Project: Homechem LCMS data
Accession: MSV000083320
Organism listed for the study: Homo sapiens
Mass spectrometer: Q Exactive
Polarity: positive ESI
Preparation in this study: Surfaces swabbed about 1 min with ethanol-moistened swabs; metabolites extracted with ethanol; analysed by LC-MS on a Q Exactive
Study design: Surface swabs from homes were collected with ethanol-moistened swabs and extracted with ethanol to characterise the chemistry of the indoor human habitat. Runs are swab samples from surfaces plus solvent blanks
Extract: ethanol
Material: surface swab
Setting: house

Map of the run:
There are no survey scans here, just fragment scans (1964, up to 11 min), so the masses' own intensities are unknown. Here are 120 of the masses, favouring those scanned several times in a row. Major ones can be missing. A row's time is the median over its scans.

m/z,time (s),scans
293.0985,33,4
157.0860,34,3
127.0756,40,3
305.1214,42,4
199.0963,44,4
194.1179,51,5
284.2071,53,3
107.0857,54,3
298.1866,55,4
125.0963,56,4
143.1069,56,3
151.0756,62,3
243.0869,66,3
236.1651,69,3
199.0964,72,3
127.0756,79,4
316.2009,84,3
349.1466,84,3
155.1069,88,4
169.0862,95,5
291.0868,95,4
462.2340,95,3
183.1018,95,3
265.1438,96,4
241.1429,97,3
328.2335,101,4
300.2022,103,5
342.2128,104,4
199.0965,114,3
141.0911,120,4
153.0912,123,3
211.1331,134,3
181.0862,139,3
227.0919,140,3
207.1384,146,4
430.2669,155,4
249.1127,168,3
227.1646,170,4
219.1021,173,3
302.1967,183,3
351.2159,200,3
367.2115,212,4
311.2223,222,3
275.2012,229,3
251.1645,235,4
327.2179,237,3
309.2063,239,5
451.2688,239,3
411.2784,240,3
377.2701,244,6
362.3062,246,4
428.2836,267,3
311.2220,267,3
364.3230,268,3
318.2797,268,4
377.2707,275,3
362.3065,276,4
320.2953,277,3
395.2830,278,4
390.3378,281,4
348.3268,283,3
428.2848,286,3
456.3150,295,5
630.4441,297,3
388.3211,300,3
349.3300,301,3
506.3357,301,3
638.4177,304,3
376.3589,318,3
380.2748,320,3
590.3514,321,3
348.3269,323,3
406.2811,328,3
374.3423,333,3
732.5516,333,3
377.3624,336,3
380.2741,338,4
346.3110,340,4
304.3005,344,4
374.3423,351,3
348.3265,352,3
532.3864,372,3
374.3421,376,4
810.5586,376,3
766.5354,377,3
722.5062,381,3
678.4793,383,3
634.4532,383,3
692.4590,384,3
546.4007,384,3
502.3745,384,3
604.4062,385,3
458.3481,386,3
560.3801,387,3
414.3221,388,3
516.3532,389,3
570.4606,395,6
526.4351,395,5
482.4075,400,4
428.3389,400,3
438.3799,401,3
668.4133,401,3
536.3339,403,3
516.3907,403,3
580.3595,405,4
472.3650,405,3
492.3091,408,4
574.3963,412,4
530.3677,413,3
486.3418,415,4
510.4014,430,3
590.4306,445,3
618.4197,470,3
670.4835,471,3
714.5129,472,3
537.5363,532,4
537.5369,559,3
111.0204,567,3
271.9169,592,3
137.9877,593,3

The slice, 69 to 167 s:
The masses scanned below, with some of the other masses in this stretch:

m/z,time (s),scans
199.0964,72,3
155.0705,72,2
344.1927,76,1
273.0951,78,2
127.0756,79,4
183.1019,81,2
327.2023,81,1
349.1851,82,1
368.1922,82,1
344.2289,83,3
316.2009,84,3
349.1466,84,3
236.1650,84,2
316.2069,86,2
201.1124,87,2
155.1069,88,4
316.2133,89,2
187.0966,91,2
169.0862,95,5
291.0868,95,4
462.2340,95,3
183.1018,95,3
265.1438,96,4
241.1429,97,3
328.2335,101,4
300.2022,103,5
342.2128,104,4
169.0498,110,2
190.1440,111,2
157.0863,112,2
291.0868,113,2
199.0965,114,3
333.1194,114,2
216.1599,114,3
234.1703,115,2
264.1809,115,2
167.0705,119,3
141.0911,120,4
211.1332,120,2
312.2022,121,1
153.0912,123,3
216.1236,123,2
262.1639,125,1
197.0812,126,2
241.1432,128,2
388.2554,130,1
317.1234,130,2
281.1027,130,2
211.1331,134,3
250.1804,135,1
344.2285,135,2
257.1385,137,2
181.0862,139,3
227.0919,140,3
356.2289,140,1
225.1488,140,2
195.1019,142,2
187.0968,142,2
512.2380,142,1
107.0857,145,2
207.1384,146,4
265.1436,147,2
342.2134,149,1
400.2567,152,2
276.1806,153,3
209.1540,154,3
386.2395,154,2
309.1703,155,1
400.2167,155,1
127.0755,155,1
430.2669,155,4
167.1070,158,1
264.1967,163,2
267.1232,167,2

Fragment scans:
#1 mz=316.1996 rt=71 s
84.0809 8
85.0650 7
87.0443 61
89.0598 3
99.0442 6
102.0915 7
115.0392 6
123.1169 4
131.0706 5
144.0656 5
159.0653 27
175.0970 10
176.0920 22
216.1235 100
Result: By mass alone: 115.0392 C5H7O3+, 102.0915 C5H12NO+, 99.0442 C5H7O2+, 87.0443 C4H7O2+, 85.0650 C5H9O+, 84.0809 C5H10N+.

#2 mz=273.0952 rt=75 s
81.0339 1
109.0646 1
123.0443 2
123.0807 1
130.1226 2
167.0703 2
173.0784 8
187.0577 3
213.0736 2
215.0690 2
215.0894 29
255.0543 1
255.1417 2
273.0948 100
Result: C10H18NaO7+; most likely C10H18O7 as [M+Na]+. No structure assigned.
Fragment ions:
  m/z 81.0339 C5H5O+
  m/z 123.0443 C7H7O2+
  m/z 167.0703 C9H11O3+
  m/z 173.0784 C6H14NaO4+
  m/z 187.0577 C6H12NaO5+
  m/z 213.0736 C8H14NaO5+
  m/z 215.0894 C8H16NaO5+
  m/z 273.0948 precursor

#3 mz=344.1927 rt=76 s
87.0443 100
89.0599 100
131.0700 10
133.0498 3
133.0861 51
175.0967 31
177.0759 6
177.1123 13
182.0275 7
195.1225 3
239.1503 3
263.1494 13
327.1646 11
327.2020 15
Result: C13H30NO9+; most likely C13H26O9 as [M+NH4]+. No structure assigned.
Fragment ions:
  m/z 87.0443 C4H7O2+
  m/z 89.0599 C4H9O2+
  m/z 131.0700 C6H11O3+
  m/z 133.0861 C6H13O3+
  m/z 175.0967 C8H15O4+
  m/z 177.0759 C7H13O5+
  m/z 177.1123 C8H17O4+
  m/z 263.1494 C12H23O6+
  m/z 327.1646 C13H27O9+

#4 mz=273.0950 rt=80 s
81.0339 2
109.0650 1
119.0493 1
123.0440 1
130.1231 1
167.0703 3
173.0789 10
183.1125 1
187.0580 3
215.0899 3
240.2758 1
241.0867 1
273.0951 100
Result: C10H18NaO7+; most likely C10H18O7 as [M+Na]+. No structure assigned.
Fragment ions:
  m/z 81.0339 C5H5O+
  m/z 109.0650 C7H9O+
  m/z 119.0493 C8H7O+
  m/z 123.0440 C7H7O2+
  m/z 167.0703 C9H11O3+
  m/z 173.0789 C6H14NaO4+
  m/z 187.0580 C6H12NaO5+
  m/z 215.0899 C8H16NaO5+
  m/z 273.0951 precursor

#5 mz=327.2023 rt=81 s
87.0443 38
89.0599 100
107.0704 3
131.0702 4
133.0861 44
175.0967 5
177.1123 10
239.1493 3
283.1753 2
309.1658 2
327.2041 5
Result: Best structure, with high confidence: heptaethylene glycol, OCCOCCOCCOCCOCCOCCOCCO (C14H30O8, [M+H]+). Likely class: Organooxygen compounds.
Fragment ions:
  m/z 87.0443 C4H7O2+
  m/z 89.0599 C4H9O2+ from *CCOCCO
  m/z 133.0861 C6H13O3+ from *CCOCCOCCO
  m/z 175.0967 C8H15O4+
  m/z 177.1123 C8H17O4+ from *CCOCCOCCOCCO
  m/z 327.2041 precursor
Chance of each structure for C14H30O8 [M+H]+:
  heptaethylene glycol, OCCOCCOCCOCCOCCOCCOCCO 96%
  none of these 4%

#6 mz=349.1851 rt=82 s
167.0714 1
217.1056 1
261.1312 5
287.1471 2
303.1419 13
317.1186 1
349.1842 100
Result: Comes out with scan 5, and the two masses fit one molecule, C14H30O8, as [M+H]+ there and [M+Na]+ here. [M+Na]+ of C14H30O8, probably heptaethylene glycol, OCCOCCOCCOCCOCCOCCOCCO. Likely class: Organooxygen compounds. This ion alone may not settle the call.
Fragment ions:
  m/z 217.1056 C8H18NaO5+
  m/z 261.1312 C10H22NaO6+
  m/z 287.1471 C12H24NaO6+
  m/z 303.1419 C12H24NaO7+
  m/z 349.1842 precursor

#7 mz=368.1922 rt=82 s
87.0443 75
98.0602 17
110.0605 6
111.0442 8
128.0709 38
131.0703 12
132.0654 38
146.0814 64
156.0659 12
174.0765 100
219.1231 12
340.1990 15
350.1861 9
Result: Candidate ion formulas, none certain: C15H30NO9+ 0.88. Assuming C15H30NO9+: fragments: 219.1231 C10H19O5+, 174.0765 C7H12NO4+, 156.0659 C7H10NO3+, 131.0703 C6H11O3+, 111.0442 C6H7O2+, 87.0443 C4H7O2+.

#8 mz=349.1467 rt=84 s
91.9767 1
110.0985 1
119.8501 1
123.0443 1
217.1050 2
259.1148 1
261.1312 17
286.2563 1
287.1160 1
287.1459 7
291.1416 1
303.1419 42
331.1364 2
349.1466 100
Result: Losses from the precursor: CH2O2 to 303.1419. Candidate ion formulas, none certain: C19H25O4S+ 0.67; C13H26NaO9+ 0.32. Top candidate: [M+H]+ of C19H24O4S. Assuming C19H25O4S+: assigned ions: 331.1364 C19H23O3S+, 303.1419 C18H23O2S+, 287.1459 C18H23OS+, 261.1312 C16H21OS+, 217.1050 C14H17S+.

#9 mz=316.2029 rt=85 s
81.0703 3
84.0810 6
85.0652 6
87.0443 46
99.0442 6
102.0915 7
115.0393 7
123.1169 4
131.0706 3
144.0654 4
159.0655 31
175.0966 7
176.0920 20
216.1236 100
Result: By mass alone: 115.0393 C5H7O3+, 102.0915 C5H12NO+, 99.0442 C5H7O2+, 87.0443 C4H7O2+, 85.0652 C5H9O+, 84.0810 C5H10N+.

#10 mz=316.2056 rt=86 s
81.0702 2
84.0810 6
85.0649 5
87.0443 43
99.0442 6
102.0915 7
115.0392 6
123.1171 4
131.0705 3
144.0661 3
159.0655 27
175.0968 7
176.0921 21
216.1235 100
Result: By mass alone: 115.0392 C5H7O3+, 102.0915 C5H12NO+, 99.0442 C5H7O2+, 87.0443 C4H7O2+, 84.0810 C5H10N+.

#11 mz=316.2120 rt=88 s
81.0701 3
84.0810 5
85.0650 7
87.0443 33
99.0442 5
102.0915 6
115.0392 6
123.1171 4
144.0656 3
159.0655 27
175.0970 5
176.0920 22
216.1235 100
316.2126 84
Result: Tentatively COC(=O)CCC(=O)OCCN1C(C)(C)CC(O)CC1(C)C (C16H29NO5, [M+H]+).
Fragment ions:
  m/z 84.0810 C5H10N+
  m/z 85.0650 C5H9O+
  m/z 87.0443 C4H7O2+
  m/z 99.0442 C5H7O2+
  m/z 102.0915 C5H12NO+
  m/z 115.0392 C5H7O3+
  m/z 159.0655 C7H11O4+
  m/z 175.0970 C8H15O4+
  m/z 176.0920 C7H14NO4+
  m/z 216.1235 C10H18NO4+
  m/z 316.2126 precursor
Chance of each structure for C16H29NO5 [M+H]+:
  COC(=O)CCC(=O)OCCN1C(C)(C)CC(O)CC1(C)C 64%
  C=C(CC(=O)OC)OOCCN1C(C)(C)CC(O)CC1(C)C 6%
  COC(=O)CCC(=O)OCCN1C(C)(C)CCC(O)C1(C)C 3%
  none of these 27%

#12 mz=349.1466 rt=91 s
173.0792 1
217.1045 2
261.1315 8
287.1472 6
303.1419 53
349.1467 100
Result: Ion formula probably C13H26NaO9+. This ion alone may not settle the call.
Fragment ions:
  m/z 217.1045 C8H18NaO5+
  m/z 261.1315 C10H22NaO6+
  m/z 287.1472 C12H24NaO6+
  m/z 303.1419 C12H24NaO7+
  m/z 349.1467 precursor

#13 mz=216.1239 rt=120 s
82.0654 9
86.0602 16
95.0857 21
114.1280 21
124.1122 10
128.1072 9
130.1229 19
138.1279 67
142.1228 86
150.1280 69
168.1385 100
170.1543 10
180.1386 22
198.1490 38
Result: Ion formula C10H18NO4+; adduct and structure open.
Fragment ions:
  m/z 95.0857 C7H11+

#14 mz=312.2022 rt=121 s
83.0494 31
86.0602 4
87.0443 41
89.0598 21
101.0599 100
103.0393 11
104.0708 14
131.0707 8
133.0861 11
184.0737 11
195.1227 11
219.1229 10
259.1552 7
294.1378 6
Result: C13H30NO7+; most likely C13H26O7 as [M+NH4]+. No structure assigned.
Fragment ions:
  m/z 83.0494 C5H7O+
  m/z 87.0443 C4H7O2+
  m/z 89.0598 C4H9O2+
  m/z 101.0599 C5H9O2+
  m/z 103.0393 C4H7O3+
  m/z 131.0707 C6H11O3+
  m/z 133.0861 C6H13O3+
  m/z 195.1227 C8H19O5+
  m/z 219.1229 C10H19O5+
  m/z 259.1552 C13H23O5+
Chance of each structure for C13H26O7 [M+NH4]+:
  CC(=O)COCCOCCOCCOCCOCCO 23%
  none of these 77%

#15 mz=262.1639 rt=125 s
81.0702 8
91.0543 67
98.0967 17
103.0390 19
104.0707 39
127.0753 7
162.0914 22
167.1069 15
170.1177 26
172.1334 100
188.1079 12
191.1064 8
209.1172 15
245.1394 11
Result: Ion formula probably C12H24NO5+. This scan alone may not settle the call.
Fragment ions:
  m/z 81.0702 C6H9+
  m/z 91.0543 C7H7+
  m/z 103.0390 C4H7O3+
  m/z 127.0753 C7H11O2+
  m/z 162.0914 C10H12NO+
  m/z 167.1069 C10H15O2+
  m/z 170.1177 C9H16NO2+
  m/z 172.1334 C9H18NO2+
  m/z 191.1064 C12H15O2+
  m/z 209.1172 C12H17O3+
  m/z 245.1394 C12H21O5+

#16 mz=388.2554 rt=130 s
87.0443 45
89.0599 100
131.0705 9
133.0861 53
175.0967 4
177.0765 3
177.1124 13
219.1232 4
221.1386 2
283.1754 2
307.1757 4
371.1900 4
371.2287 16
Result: [M+NH4]+ of C16H34O9, probably Octaethylene glycol, OCCOCCOCCOCCOCCOCCOCCOCCO. Likely class: Organooxygen compounds.
Fragment ions:
  m/z 87.0443 C4H7O2+
  m/z 89.0599 C4H9O2+ from *CCOCCO
  m/z 131.0705 C6H11O3+
  m/z 133.0861 C6H13O3+ from *CCOCCOCCO
  m/z 175.0967 C8H15O4+
  m/z 177.1124 C8H17O4+ from *CCOCCOCCOCCO
  m/z 371.2287 C16H35O9+
Chance of each structure for C16H34O9 [M+NH4]+:
  Octaethylene glycol, OCCOCCOCCOCCOCCOCCOCCOCCO 71%
  none of these 29%

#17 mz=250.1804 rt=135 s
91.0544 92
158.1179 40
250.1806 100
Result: C15H24NO2+; most likely C15H23NO2 as [M+H]+. No structure assigned.
Fragment ions:
  m/z 91.0544 C7H7+
  m/z 158.1179 C8H16NO2+
  m/z 250.1806 precursor

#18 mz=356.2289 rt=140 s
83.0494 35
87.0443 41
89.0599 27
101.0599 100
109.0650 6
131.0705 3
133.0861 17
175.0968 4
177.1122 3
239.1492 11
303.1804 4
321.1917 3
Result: C15H34NO8+; most likely C15H30O8 as [M+NH4]+. No structure assigned.
Fragment ions:
  m/z 83.0494 C5H7O+
  m/z 87.0443 C4H7O2+
  m/z 89.0599 C4H9O2+
  m/z 101.0599 C5H9O2+
  m/z 109.0650 C7H9O+
  m/z 133.0861 C6H13O3+
  m/z 175.0968 C8H15O4+
  m/z 239.1492 C10H23O6+

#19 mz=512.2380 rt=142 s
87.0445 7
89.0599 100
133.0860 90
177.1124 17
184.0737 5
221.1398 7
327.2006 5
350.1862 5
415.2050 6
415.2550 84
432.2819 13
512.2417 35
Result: [M+NH4]+ of C18H38O13S, probably O=S(=O)(O)OCCOCCOCCOCCOCCOCCOCCOCCOCCO. Likely class: Organic sulfuric acids and derivatives.
Fragment ions:
  m/z 87.0445 C4H7O2+
  m/z 89.0599 C4H9O2+ from *CCOCCO
  m/z 133.0860 C6H13O3+ from *CCOCCOCCO
  m/z 177.1124 C8H17O4+ from *CCOCCOCCOCCO
  m/z 327.2006 C14H31O8+ from *OCCOCCOCCOCCOCCOCCOCCO
  m/z 415.2550 C18H39O10+ from *OCCOCCOCCOCCOCCOCCOCCOCCOCCO
  m/z 512.2417 precursor
Chance of each structure for C18H38O13S [M+NH4]+:
  O=S(=O)(O)OCCOCCOCCOCCOCCOCCOCCOCCOCCO 72%
  none of these 28%

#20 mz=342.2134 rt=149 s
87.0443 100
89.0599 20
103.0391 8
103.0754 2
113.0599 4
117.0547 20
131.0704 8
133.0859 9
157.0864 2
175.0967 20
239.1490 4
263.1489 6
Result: C14H32NO8+; most likely C14H28O8 as [M+NH4]+. No structure assigned.
Fragment ions:
  m/z 87.0443 C4H7O2+
  m/z 89.0599 C4H9O2+
  m/z 103.0391 C4H7O3+
  m/z 117.0547 C5H9O3+
  m/z 131.0704 C6H11O3+
  m/z 133.0859 C6H13O3+
  m/z 175.0967 C8H15O4+
  m/z 263.1489 C12H23O6+
Chance of each structure for C14H28O8 [M+NH4]+:
  formylmethyl hexaethylene glycol, O=CCOCCOCCOCCOCCOCCOCCO 20%
  O=C(O)CCCOCCOCCOCCOCCOCCO (in silico) 4%
  1,4,7,10,13,16-hexaoxacycloicosane-18,19-diol, OC1COCCOCCOCCOCCOCCOCC1O 4%
  none of these 72%

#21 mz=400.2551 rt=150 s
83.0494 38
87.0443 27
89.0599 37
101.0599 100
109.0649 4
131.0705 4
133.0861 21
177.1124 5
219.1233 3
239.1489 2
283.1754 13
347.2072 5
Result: C17H38NO9+; most likely C17H34O9 as [M+NH4]+. No structure assigned.
Fragment ions:
  m/z 83.0494 C5H7O+
  m/z 87.0443 C4H7O2+
  m/z 89.0599 C4H9O2+
  m/z 101.0599 C5H9O2+
  m/z 109.0649 C7H9O+
  m/z 131.0705 C6H11O3+
  m/z 133.0861 C6H13O3+
  m/z 177.1124 C8H17O4+
  m/z 283.1754 C12H27O7+
  m/z 347.2072 C17H31O7+

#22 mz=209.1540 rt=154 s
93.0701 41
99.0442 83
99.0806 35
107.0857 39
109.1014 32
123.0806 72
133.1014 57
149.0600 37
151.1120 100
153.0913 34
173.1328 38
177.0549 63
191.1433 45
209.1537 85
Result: Ion formula C13H21O2+; adduct and structure open.
Fragment ions:
  m/z 93.0701 C7H9+
  m/z 99.0442 C5H7O2+
  m/z 99.0806 C6H11O+
  m/z 107.0857 C8H11+
  m/z 109.1014 C8H13+
  m/z 123.0806 C8H11O+
  m/z 133.1014 C10H13+
  m/z 151.1120 C10H15O+
  m/z 153.0913 C9H13O2+
  m/z 173.1328 C13H17+
  m/z 191.1433 C13H19O+
  m/z 209.1537 precursor

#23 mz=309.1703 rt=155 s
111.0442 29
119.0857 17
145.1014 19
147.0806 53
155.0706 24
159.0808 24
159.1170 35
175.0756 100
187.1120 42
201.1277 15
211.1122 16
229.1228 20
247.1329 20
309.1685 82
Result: C17H25O5+; most likely C17H24O5 as [M+H]+. No structure assigned.
Fragment ions:
  m/z 111.0442 C6H7O2+
  m/z 119.0857 C9H11+
  m/z 145.1014 C11H13+
  m/z 147.0806 C10H11O+
  m/z 155.0706 C8H11O3+
  m/z 159.0808 C11H11O+
  m/z 159.1170 C12H15+
  m/z 175.0756 C11H11O2+
  m/z 187.1120 C13H15O+
  m/z 201.1277 C14H17O+
  m/z 211.1122 C15H15O+
  m/z 229.1228 C15H17O2+
  m/z 247.1329 C15H19O3+
  m/z 309.1685 precursor

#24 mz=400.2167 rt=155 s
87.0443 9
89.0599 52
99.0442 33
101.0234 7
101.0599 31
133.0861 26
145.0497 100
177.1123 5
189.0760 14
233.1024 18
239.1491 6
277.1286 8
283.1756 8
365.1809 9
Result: C16H34NO10+; most likely C16H30O10 as [M+NH4]+. No structure assigned.
Fragment ions:
  m/z 87.0443 C4H7O2+
  m/z 89.0599 C4H9O2+
  m/z 99.0442 C5H7O2+
  m/z 101.0234 C4H5O3+
  m/z 101.0599 C5H9O2+
  m/z 133.0861 C6H13O3+
  m/z 145.0497 C6H9O4+
  m/z 177.1123 C8H17O4+
  m/z 189.0760 C8H13O5+
  m/z 239.1491 C10H23O6+
  m/z 283.1756 C12H27O7+
  m/z 365.1809 C16H29O9+
Chance of each structure for C16H30O10 [M+NH4]+:
  O=C(O)CCC(=O)OCCOCCOCCOCCOCCOCCO (in silico) 14%
  O=C(O)CCOCCOCCOCCOCCOCCOCCC(=O)O 3%
  none of these 83%

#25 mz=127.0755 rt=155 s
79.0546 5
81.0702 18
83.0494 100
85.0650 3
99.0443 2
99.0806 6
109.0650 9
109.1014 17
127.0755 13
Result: Ion formula C7H11O2+; adduct and structure open.
Fragment ions:
  m/z 79.0546 C6H7+
  m/z 81.0702 C6H9+
  m/z 83.0494 C5H7O+
  m/z 99.0806 C6H11O+
  m/z 109.0650 C7H9O+
  m/z 127.0755 precursor

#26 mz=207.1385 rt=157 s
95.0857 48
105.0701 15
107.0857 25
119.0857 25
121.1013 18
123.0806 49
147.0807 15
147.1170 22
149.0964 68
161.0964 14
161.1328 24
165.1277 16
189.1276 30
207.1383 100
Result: Ion formula C13H19O2+; adduct and structure open.
Fragment ions:
  m/z 95.0857 C7H11+
  m/z 105.0701 C8H9+
  m/z 107.0857 C8H11+
  m/z 119.0857 C9H11+
  m/z 121.1013 C9H13+
  m/z 123.0806 C8H11O+
  m/z 147.0807 C10H11O+
  m/z 147.1170 C11H15+
  m/z 149.0964 C10H13O+
  m/z 161.0964 C11H13O+
  m/z 161.1328 C12H17+
  m/z 165.1277 C11H17O+
  m/z 189.1276 C13H17O+
  m/z 207.1383 precursor
Chance of each structure for C13H18O2 [M+H]+:
  4-Oxo-b-ionone, CC(=O)C=CC1=C(C)C(=O)CCC1(C)C 8%
  3,5,5-trimethyl-4-[(E)-3-oxobut-1-enyl]cyclohex-2-en-1-one, CC(=O)C=CC1C(C)=CC(=O)CC1(C)C 5%
  none of these 87%

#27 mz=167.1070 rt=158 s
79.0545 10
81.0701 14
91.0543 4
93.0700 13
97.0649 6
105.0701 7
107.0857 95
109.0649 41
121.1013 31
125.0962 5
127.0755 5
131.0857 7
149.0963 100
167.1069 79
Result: Ion formula C10H15O2+; adduct and structure open.
Fragment ions:
  m/z 79.0545 C6H7+
  m/z 81.0701 C6H9+
  m/z 93.0700 C7H9+
  m/z 97.0649 C6H9O+
  m/z 105.0701 C8H9+
  m/z 107.0857 C8H11+
  m/z 109.0649 C7H9O+
  m/z 121.1013 C9H13+
  m/z 125.0962 C8H13O+
  m/z 127.0755 C7H11O2+
  m/z 131.0857 C10H11+
  m/z 149.0963 C10H13O+
  m/z 167.1069 precursor

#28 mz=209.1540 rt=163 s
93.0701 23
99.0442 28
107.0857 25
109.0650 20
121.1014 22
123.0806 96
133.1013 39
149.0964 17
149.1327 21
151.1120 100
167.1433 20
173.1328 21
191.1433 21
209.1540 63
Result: Ion formula C13H21O2+; adduct and structure open.
Fragment ions:
  m/z 93.0701 C7H9+
  m/z 99.0442 C5H7O2+
  m/z 107.0857 C8H11+
  m/z 109.0650 C7H9O+
  m/z 121.1014 C9H13+
  m/z 123.0806 C8H11O+
  m/z 133.1013 C10H13+
  m/z 149.0964 C10H13O+
  m/z 149.1327 C11H17+
  m/z 151.1120 C10H15O+
  m/z 167.1433 C11H19O+
  m/z 173.1328 C13H17+
  m/z 191.1433 C13H19O+
  m/z 209.1540 precursor

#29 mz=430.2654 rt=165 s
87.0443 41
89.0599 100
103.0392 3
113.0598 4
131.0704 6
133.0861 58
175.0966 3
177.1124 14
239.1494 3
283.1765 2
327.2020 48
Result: C18H40NO10+; most likely C18H36O10 as [M+NH4]+. No structure assigned. Likely class: Organooxygen compounds.
Fragment ions:
  m/z 87.0443 C4H7O2+
  m/z 89.0599 C4H9O2+
  m/z 113.0598 C6H9O2+
  m/z 131.0704 C6H11O3+
  m/z 133.0861 C6H13O3+
  m/z 177.1124 C8H17O4+
  m/z 327.2020 C14H31O8+
Chance of each structure for C18H36O10 [M+NH4]+:
  COC(=O)CCOCCOCCOCCOCCOCCOCCOCCO 10%
  O=C(O)CCCOCCOCCOCCOCCOCCOCCOCCO (in silico) 6%
  CC(=O)C(O)COCCOCCOCCOCCOCCOCCOCCO (in silico) 3%
  none of these 81%

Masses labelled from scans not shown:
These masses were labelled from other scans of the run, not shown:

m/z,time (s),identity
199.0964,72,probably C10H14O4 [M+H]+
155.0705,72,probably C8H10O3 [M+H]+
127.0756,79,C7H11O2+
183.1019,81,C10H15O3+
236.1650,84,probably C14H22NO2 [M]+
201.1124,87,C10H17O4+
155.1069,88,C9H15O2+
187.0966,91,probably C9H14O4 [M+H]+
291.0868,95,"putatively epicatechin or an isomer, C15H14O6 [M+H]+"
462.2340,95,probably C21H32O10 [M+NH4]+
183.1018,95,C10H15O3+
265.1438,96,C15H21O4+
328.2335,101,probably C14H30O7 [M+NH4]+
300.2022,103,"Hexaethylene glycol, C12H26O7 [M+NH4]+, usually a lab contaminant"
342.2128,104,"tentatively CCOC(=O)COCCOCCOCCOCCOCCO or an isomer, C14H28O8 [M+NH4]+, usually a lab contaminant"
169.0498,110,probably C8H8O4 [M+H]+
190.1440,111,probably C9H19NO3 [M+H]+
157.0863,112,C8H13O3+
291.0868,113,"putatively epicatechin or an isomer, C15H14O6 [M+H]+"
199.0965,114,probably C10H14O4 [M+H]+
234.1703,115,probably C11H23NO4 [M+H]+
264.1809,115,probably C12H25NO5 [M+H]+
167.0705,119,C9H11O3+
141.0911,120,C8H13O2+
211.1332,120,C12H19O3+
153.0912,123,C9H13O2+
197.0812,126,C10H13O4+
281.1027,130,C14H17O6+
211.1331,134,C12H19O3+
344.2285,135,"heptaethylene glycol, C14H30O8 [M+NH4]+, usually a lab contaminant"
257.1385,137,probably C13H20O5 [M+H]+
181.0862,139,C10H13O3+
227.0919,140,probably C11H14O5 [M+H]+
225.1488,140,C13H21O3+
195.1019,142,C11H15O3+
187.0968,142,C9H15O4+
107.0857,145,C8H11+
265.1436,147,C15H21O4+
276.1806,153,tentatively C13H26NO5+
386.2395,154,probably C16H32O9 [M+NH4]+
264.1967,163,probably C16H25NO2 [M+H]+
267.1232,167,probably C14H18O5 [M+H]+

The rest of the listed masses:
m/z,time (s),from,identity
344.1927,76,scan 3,probably C13H26O9 [M+NH4]+
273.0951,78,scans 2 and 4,probably C10H18O7 [M+Na]+
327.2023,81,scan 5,"heptaethylene glycol, C14H30O8 [M+H]+, usually a lab contaminant"
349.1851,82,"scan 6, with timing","probably [M+Na]+ of the molecule that gives 327.2023 (heptaethylene glycol), usually a lab contaminant"
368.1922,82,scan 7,unknown
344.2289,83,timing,"probably [M+NH4]+ of the molecule that gives 327.2023 (heptaethylene glycol), usually a lab contaminant"
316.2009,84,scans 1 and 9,unknown
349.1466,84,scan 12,tentatively C13H26NaO9+
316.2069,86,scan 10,unknown
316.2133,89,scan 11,"tentatively COC(=O)CCC(=O)OCCN1C(C)(C)CC(O)CC1(C)C, C16H29NO5 [M+H]+, usually a lab contaminant"
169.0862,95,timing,probably [M+H-H2O]+ of the molecule that gives 187.0966 (C9H14O4)
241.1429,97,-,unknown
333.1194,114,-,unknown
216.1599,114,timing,probably [M+H-H2O]+ of the molecule that gives 234.1703 (C11H23NO4)
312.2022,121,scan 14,probably C13H26O7 [M+NH4]+
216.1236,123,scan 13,C10H18NO4+
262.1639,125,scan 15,tentatively C12H24NO5+
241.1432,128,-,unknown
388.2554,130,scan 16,"likely Octaethylene glycol, C16H34O9 [M+NH4]+, usually a lab contaminant"
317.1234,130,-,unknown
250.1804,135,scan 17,probably C15H23NO2 [M+H]+
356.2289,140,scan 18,probably C15H30O8 [M+NH4]+
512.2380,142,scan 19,"likely O=S(=O)(O)OCCOCCOCCOCCOCCOCCOCCOCCOCCO, C18H38O13S [M+NH4]+, usually a lab contaminant"
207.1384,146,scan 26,C13H19O2+
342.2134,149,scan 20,probably C14H28O8 [M+NH4]+
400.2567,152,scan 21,probably C17H34O9 [M+NH4]+
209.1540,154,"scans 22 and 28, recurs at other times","C13H21O2+ (perhaps background, or a peak's tail)"
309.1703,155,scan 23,probably C17H24O5 [M+H]+
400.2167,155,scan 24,probably C16H30O10 [M+NH4]+
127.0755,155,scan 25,C7H11O2+
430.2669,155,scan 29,probably C18H36O10 [M+NH4]+
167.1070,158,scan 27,C10H15O2+

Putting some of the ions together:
- At 81 s, 3 masses probably come from one molecule, heptaethylene glycol (C14H30O8), usually a lab contaminant: 327.2023 [M+H]+, 349.1851 [M+Na]+ and 344.2289 [M+NH4]+.
- At 91 s, 2 masses probably come from one molecule, C9H14O4: 187.0966 [M+H]+ and 169.0862 [M+H-H2O]+.
- At 115 s, 2 masses probably come from one molecule, C11H23NO4: 234.1703 [M+H]+ and 216.1599 [M+H-H2O]+.